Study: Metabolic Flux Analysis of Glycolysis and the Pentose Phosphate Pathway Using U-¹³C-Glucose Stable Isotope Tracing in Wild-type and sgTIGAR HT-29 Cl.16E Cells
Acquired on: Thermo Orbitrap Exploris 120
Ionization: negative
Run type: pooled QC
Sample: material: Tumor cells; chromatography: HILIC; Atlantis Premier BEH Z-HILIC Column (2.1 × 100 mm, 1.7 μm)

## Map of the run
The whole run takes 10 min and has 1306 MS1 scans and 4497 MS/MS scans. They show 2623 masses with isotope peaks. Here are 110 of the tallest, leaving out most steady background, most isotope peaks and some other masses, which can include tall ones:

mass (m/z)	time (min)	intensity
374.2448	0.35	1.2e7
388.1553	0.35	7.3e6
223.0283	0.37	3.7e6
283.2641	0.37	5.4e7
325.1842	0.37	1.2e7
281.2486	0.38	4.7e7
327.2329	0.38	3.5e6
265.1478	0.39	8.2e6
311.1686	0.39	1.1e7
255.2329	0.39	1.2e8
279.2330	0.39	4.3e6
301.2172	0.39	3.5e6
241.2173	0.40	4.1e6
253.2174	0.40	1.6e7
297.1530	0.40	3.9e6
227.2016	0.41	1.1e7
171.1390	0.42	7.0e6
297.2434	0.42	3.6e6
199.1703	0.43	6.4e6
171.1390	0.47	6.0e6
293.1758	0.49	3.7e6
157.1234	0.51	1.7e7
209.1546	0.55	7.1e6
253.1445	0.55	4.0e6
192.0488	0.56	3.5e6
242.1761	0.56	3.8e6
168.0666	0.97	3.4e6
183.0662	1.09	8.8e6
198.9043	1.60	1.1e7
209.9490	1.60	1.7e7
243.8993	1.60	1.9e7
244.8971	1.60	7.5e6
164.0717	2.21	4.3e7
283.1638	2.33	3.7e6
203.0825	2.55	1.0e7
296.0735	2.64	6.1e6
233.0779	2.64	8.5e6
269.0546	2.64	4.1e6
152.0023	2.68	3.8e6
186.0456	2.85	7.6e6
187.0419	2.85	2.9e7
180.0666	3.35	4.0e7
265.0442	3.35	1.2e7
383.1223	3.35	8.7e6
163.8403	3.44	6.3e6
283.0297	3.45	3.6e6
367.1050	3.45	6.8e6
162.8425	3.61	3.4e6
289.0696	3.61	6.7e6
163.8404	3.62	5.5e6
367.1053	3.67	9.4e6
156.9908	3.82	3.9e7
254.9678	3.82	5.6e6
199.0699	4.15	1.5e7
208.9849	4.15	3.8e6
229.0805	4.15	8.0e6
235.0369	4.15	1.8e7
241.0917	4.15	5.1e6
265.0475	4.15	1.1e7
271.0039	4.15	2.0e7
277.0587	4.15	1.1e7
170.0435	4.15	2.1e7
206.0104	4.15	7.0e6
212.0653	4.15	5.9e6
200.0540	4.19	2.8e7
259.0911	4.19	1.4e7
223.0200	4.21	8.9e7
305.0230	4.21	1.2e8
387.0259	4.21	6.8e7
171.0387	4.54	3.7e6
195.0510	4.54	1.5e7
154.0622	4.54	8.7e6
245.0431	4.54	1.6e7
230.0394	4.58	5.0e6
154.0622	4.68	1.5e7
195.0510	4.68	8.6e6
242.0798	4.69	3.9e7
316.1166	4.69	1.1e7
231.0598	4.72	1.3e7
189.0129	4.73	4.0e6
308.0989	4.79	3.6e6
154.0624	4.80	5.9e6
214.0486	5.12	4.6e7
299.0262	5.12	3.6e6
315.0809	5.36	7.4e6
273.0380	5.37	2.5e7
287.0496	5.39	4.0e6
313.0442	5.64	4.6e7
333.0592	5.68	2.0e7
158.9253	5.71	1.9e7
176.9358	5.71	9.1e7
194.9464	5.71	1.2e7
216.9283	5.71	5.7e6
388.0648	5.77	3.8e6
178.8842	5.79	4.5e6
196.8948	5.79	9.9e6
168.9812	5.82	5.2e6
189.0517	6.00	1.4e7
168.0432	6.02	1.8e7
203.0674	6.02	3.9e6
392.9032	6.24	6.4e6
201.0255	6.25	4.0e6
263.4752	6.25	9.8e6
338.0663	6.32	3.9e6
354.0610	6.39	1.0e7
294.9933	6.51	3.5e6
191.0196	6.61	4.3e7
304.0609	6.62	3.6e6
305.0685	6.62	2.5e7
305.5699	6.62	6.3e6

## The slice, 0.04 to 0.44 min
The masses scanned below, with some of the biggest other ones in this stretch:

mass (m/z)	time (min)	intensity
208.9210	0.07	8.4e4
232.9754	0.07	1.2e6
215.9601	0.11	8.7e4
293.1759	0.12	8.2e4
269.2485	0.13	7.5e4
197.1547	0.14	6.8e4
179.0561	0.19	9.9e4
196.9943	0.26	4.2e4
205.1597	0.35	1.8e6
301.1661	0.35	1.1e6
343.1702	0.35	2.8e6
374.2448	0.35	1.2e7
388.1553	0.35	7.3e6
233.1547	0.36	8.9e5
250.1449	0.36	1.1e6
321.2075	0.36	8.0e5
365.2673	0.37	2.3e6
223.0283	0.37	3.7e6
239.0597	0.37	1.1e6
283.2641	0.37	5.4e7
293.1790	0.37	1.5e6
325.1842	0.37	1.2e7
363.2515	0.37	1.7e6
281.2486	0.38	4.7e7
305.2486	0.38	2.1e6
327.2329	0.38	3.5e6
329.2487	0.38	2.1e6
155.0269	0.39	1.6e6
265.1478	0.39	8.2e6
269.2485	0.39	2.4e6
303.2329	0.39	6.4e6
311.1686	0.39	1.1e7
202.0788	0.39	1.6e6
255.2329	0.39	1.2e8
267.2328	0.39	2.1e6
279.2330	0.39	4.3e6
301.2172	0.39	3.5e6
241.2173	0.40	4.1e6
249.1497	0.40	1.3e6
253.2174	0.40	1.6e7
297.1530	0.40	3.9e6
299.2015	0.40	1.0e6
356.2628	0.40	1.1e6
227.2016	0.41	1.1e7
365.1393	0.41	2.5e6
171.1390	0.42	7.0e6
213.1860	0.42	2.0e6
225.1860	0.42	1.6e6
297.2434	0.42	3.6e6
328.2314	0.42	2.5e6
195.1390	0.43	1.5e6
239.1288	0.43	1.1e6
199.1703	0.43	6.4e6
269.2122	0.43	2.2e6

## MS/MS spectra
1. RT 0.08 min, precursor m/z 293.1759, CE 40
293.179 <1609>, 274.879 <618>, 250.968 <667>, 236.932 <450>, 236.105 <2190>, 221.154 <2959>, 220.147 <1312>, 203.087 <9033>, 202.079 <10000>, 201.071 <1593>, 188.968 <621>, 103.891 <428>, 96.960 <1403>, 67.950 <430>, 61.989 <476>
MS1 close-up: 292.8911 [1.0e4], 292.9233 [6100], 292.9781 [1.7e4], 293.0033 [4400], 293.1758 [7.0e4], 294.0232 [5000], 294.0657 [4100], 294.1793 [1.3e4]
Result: Tentative composition C17H25O4-. Some main peaks are unassigned, so the spectrum may be mixed.

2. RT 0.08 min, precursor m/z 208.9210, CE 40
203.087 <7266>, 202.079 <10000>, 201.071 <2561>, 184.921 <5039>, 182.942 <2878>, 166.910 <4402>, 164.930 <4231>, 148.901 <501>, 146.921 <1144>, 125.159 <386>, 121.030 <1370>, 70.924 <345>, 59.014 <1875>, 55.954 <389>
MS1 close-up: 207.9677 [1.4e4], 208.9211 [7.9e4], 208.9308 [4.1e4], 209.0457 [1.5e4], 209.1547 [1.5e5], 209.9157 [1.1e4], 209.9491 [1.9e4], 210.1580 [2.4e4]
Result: Mass differences fit C2H2O to 166.910, CO2 to 164.930. No confident formula. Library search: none. The spectrum may be mixed.

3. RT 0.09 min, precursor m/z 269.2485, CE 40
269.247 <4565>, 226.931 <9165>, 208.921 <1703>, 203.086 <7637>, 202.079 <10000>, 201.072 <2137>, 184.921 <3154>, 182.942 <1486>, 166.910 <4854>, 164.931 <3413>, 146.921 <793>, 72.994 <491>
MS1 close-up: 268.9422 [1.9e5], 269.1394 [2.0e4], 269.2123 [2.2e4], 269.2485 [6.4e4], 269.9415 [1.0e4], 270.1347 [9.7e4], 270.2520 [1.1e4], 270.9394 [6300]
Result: Tentative composition C17H33O2-. Some main peaks are unassigned, so the spectrum may be mixed. The spectrum may be mixed.

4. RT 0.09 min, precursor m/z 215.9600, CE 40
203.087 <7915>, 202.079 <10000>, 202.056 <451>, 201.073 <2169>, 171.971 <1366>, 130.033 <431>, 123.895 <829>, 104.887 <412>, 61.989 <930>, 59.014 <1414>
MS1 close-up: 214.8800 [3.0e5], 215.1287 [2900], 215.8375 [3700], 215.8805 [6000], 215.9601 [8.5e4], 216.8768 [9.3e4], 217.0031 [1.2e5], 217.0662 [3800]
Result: Mass differences fit CO2 to 171.971. No confident formula. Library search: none.

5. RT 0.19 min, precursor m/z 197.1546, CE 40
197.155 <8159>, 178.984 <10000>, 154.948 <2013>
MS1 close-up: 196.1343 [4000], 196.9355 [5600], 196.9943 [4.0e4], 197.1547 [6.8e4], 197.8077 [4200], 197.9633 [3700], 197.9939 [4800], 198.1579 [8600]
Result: Tentative composition C12H21O2-. Some main peaks are unassigned, so the spectrum may be mixed.

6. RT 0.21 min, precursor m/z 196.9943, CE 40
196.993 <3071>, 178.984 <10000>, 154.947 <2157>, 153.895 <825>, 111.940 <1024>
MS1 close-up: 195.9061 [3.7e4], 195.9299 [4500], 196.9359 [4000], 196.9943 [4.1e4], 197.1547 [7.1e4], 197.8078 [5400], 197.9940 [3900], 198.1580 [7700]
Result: Reads as inorganic or metal-containing ion. Confidence 0.65. The spectrum may be mixed.

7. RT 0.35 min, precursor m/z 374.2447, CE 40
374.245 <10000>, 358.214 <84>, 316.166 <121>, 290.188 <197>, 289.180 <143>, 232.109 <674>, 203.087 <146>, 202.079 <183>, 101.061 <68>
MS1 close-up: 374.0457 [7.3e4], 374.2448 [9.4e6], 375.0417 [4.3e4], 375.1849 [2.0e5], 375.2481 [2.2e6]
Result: Tentatively CC(C)(C)C(=O)Nc1cc(NC(=O)C(C)(C)C)cc(NC(=O)C(C)(C)C)c1 (C21H33N3O3, [M-H]-). Confidence 0.64.
Annotated peaks:
m/z 101.061 C5H9O2-
m/z 232.109 C12H14N3O2- (loss of C9H18O)
m/z 289.180 C16H23N3O2-•
m/z 290.188 C16H24N3O2- (loss of C5H8O)
m/z 316.166 C17H22N3O3- (loss of C4H10)
m/z 358.214 C20H28N3O3- (loss of CH4)
m/z 374.245 C21H32N3O3- (precursor)
Candidates for C21H33N3O3 [M-H]-, with the chance of each:
CC(C)(C)C(=O)Nc1cc(NC(=O)C(C)(C)C)cc(NC(=O)C(C)(C)C)c1 (64%)
CC(C)(C)C(=O)Nc1ccc(NC(=O)C(C)(C)C)c(NC(=O)C(C)(C)C)c1 (3%)
something else (33%)

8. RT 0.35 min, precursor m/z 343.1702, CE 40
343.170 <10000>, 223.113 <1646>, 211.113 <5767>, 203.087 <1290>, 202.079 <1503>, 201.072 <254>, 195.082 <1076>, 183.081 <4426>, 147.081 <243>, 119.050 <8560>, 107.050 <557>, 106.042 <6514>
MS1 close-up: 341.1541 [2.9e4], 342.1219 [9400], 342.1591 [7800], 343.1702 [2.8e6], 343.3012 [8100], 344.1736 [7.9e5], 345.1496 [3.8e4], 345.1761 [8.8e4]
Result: Formula only (level 4): C24H24O2, [M-H]-.
Annotated peaks:
m/z 106.042 C7H6O-•
m/z 107.050 C7H7O-
m/z 119.050 C8H7O-
m/z 183.081 C13H11O- (loss of C11H12O)
m/z 195.082 C14H11O- (loss of C10H12O)
m/z 211.113 C15H15O- (loss of C9H8O)
m/z 223.113 C16H15O- (loss of C8H8O)
m/z 343.170 C24H23O2- (precursor)

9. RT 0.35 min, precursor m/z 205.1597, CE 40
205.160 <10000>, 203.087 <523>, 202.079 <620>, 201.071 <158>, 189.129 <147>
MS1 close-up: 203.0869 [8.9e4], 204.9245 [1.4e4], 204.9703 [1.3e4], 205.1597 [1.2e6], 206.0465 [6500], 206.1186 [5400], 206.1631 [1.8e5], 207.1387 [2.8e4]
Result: Ion formula C14H21O-; adduct and structure open.

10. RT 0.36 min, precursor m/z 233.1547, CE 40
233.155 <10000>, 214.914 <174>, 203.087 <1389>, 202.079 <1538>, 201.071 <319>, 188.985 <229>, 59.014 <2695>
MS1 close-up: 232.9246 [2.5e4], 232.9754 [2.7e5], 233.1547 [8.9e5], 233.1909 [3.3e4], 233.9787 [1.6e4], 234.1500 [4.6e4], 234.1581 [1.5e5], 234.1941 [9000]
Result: Likely formula C15H22O2 ([M-H]-, ion C15H21O2-).

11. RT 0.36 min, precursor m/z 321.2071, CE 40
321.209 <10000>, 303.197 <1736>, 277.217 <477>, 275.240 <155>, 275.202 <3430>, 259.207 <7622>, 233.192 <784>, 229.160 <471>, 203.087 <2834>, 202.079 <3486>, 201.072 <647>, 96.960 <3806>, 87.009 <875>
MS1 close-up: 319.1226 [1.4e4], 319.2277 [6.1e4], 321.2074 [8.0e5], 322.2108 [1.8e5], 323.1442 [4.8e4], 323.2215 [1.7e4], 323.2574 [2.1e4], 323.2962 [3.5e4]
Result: Ion formula C19H29O4-; adduct and structure open. Confidence 0.98.
Annotated peaks:
m/z 87.009 C3H3O3-
m/z 229.160 C16H21O- (loss of C3H8O3)
m/z 233.192 C16H25O- (loss of C3H4O3)
m/z 259.207 C18H27O- (loss of CH2O3)
m/z 275.202 C18H27O2- (loss of CH2O2)
m/z 277.217 C18H29O2- (loss of CO2)
m/z 303.197 C19H27O3- (loss of H2O)
m/z 321.209 C19H29O4- (precursor)

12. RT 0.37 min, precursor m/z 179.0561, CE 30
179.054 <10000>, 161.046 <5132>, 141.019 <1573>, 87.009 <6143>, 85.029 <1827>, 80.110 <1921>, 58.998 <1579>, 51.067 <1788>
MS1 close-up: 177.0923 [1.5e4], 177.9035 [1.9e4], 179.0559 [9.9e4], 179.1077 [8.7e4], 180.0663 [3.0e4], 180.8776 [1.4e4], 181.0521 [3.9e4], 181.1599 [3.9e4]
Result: [M-H]- of C6H12O6; a weak lead is myo-Inositol, OC1C(O)C(O)C(O)C(O)C1O or something close to it. Confidence 0.52.
Annotated peaks:
m/z 85.029 C4H5O2- (loss of C2H6O4)
m/z 87.009 C3H3O3- (loss of C3H8O3)
m/z 161.046 C6H9O5- (loss of H2O)
m/z 179.054 C6H11O6- (precursor)

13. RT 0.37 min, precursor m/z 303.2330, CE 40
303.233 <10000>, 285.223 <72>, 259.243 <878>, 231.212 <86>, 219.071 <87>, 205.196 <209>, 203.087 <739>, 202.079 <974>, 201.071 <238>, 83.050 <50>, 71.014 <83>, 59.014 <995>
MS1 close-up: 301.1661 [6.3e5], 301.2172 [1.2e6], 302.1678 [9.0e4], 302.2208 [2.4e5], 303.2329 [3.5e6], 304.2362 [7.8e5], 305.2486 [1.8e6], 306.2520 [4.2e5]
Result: Likely formula C20H32O2 ([M-H]-, ion C20H31O2-). Confidence 0.95.
Annotated peaks:
m/z 59.014 C2H3O2-
m/z 71.014 C3H3O2-
m/z 83.050 C5H7O-
m/z 205.196 C15H25- (loss of C5H6O2)
m/z 231.212 C17H27- (loss of C3H4O2)
m/z 259.243 C19H31- (loss of CO2)
m/z 285.223 C20H29O- (loss of H2O)
m/z 303.233 C20H31O2- (precursor)

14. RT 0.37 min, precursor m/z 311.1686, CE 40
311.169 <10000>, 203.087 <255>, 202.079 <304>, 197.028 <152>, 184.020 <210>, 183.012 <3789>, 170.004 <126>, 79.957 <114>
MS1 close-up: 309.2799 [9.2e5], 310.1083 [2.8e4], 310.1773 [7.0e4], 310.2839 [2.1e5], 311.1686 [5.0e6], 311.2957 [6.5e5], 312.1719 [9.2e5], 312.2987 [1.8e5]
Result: Likely formula C17H28O3S ([M-H]-, ion C17H27O3S-). Confidence 0.98.
Annotated peaks:
m/z 183.012 C8H7O3S- (loss of C9H20)
m/z 197.028 C9H9O3S- (loss of C8H18)
m/z 311.169 C17H27O3S- (precursor)
Candidates for C17H28O3S [M-H]-, with the chance of each:
4-undecan-3-ylbenzenesulfonic acid, CCCCCCCCC(CC)c1ccc(S(=O)(=O)O)cc1 (13%)
4-undecan-6-ylbenzenesulfonic acid, CCCCCC(CCCCC)c1ccc(S(=O)(=O)O)cc1 (11%)
C11-LAS, CCCCCCC(CCCC)c1ccc(S(=O)(=O)O)cc1 (7%)
4-undecan-2-ylbenzenesulfonic acid, CCCCCCCCCC(C)c1ccc(S(=O)(=O)O)cc1 (7%)
something else (62%)

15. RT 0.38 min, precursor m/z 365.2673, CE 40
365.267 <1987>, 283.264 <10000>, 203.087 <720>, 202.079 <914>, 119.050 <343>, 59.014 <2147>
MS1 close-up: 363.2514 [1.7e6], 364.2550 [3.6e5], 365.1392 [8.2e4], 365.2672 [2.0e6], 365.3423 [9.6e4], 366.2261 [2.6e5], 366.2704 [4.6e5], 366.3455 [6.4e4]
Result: By mass alone: 59.014 C2H3O2-. Candidate ion formulas, none certain: C20H36F3O2-, score 0.16. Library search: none.

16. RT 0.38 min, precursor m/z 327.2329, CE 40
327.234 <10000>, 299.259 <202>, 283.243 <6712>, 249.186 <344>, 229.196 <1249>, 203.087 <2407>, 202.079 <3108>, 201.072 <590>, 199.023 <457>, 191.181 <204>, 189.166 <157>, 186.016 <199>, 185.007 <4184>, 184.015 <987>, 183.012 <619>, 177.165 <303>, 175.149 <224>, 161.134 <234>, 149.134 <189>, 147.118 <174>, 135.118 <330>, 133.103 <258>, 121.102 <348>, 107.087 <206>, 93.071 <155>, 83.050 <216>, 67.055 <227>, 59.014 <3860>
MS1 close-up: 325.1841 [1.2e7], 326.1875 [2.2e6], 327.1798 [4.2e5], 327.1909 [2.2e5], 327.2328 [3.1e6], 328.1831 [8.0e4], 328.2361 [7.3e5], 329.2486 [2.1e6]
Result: A weak lead: FA 22:6, C22H32O2, [M-H]-. Confidence 0.62.
Annotated peaks:
m/z 59.014 C2H3O2-
m/z 121.102 C9H13-
m/z 135.118 C10H15- (loss of C12H16O2)
m/z 177.165 C13H21- (loss of C9H10O2)
m/z 229.196 C17H25- (loss of C5H6O2)
m/z 249.186 C16H25O2- (loss of C6H6)
m/z 283.243 C21H31- (loss of CO2)
m/z 327.234 C22H31O2- (precursor)

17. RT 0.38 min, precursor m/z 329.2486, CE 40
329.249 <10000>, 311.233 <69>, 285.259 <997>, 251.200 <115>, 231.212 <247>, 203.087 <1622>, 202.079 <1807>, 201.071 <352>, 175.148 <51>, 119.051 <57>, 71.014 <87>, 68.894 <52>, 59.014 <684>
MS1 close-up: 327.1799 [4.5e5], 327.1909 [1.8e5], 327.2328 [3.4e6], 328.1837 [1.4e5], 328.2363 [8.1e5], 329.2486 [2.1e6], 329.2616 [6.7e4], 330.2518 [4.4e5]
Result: Ion formula C22H33O2-; adduct and structure open.

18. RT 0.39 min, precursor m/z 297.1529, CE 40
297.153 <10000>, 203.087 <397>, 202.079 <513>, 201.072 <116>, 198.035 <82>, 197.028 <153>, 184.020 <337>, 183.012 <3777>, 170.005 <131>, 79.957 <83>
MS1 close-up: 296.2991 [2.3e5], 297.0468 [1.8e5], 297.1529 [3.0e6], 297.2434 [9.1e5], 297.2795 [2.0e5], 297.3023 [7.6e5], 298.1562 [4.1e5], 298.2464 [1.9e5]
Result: Likely formula C16H26O3S ([M-H]-, ion C16H25O3S-). Confidence 0.98.
Annotated peaks:
m/z 183.012 C8H7O3S- (loss of C8H18)
m/z 197.028 C9H9O3S- (loss of C7H16)
m/z 297.153 C16H25O3S- (precursor)
Candidates for C16H26O3S [M-H]-, with the chance of each:
4-decan-3-ylbenzenesulfonic acid, CCCCCCCC(CC)c1ccc(S(=O)(=O)O)cc1 (18%)
4-decan-2-ylbenzenesulfonic acid, CCCCCCCCC(C)c1ccc(S(=O)(=O)O)cc1 (7%)
4-decylbenzenesulfonic acid, CCCCCCCCCCc1ccc(S(=O)(=O)O)cc1 (5%)
4-decan-5-ylbenzenesulfonic acid, CCCCCC(CCCC)c1ccc(S(=O)(=O)O)cc1 (4%)
C10-LAS, CCCCCCC(CCC)c1ccc(S(=O)(=O)O)cc1 (4%)
something else (62%)

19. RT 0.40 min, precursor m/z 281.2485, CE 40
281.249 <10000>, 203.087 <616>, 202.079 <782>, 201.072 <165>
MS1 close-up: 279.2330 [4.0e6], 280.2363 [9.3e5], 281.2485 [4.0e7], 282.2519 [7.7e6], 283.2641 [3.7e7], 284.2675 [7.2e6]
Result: Ion formula C18H33O2-; adduct and structure open.

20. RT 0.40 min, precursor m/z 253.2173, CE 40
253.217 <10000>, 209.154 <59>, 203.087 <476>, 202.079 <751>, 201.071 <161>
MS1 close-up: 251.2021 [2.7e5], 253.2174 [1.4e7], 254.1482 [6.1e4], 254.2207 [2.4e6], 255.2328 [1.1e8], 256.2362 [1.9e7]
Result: Likely formula C16H30O2 ([M-H]-, ion C16H29O2-).

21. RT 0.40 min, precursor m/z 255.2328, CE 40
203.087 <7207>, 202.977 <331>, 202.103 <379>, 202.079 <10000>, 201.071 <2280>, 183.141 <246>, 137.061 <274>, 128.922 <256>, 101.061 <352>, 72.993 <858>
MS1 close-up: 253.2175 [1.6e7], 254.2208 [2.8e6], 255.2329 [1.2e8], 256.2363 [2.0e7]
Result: Likely formula C16H32O2 ([M-H]-, ion C16H31O2-). Some main peaks are unassigned, so the spectrum may be mixed.

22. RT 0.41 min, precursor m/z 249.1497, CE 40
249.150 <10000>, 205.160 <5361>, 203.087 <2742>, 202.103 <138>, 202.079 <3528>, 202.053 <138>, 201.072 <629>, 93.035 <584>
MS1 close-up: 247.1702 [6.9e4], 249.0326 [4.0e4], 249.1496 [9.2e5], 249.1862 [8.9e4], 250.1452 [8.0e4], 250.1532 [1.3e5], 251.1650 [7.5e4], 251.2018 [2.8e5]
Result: Likely formula C15H22O3 ([M-H]-, ion C15H21O3-).

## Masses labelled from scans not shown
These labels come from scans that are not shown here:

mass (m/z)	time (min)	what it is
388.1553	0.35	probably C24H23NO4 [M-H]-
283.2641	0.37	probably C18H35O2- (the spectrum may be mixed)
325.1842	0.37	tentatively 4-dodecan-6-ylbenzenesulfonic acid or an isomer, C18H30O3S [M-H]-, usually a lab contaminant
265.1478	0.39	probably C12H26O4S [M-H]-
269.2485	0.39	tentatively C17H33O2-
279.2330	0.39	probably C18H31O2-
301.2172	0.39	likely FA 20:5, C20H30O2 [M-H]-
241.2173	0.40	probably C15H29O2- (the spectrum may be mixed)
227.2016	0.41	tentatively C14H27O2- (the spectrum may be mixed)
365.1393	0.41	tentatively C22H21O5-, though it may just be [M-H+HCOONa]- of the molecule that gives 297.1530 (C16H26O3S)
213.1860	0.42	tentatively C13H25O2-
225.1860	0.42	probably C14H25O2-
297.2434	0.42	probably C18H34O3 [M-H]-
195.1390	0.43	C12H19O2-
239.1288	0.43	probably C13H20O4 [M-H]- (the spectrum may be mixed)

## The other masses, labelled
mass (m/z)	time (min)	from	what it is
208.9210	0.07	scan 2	no label
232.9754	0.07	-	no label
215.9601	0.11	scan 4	no label
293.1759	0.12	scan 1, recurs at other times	tentatively C17H25O4- (the spectrum may be mixed) (perhaps background, or a peak's tail)
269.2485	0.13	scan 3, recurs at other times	tentatively C17H33O2- (the spectrum may be mixed) (perhaps background, or a peak's tail)
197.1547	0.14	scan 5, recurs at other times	tentatively C12H21O2- (the spectrum may be mixed) (perhaps background, or a peak's tail)
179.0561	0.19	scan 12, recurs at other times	tentatively myo-Inositol or an isomer, C6H12O6 [M-H]- (perhaps background, or a peak's tail)
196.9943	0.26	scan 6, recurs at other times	probably an inorganic or metal-containing ion (perhaps background, or a peak's tail)
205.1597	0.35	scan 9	probably C14H21O-
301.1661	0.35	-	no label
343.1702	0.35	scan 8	probably C24H24O2 [M-H]-
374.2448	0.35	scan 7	tentatively CC(C)(C)C(=O)Nc1cc(NC(=O)C(C)(C)C)cc(NC(=O)C(C)(C)C)c1, C21H33N3O3 [M-H]-, usually a lab contaminant
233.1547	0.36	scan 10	probably C15H22O2 [M-H]-
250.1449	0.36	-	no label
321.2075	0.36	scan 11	C19H29O4-
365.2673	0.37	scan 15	no label
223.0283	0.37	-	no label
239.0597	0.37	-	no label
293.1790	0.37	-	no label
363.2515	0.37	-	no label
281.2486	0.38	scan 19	probably C18H33O2-
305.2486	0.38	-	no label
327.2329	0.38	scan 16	tentatively FA 22:6, C22H32O2 [M-H]-
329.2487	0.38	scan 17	probably C22H33O2-
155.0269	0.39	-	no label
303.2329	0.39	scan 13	probably C20H32O2 [M-H]-
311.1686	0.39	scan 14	probably C17H28O3S [M-H]-
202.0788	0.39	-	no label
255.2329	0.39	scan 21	probably C16H32O2 [M-H]- (the spectrum may be mixed)
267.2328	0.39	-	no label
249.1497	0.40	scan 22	probably C15H22O3 [M-H]-
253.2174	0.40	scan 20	probably C16H30O2 [M-H]-
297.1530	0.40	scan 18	probably C16H26O3S [M-H]-
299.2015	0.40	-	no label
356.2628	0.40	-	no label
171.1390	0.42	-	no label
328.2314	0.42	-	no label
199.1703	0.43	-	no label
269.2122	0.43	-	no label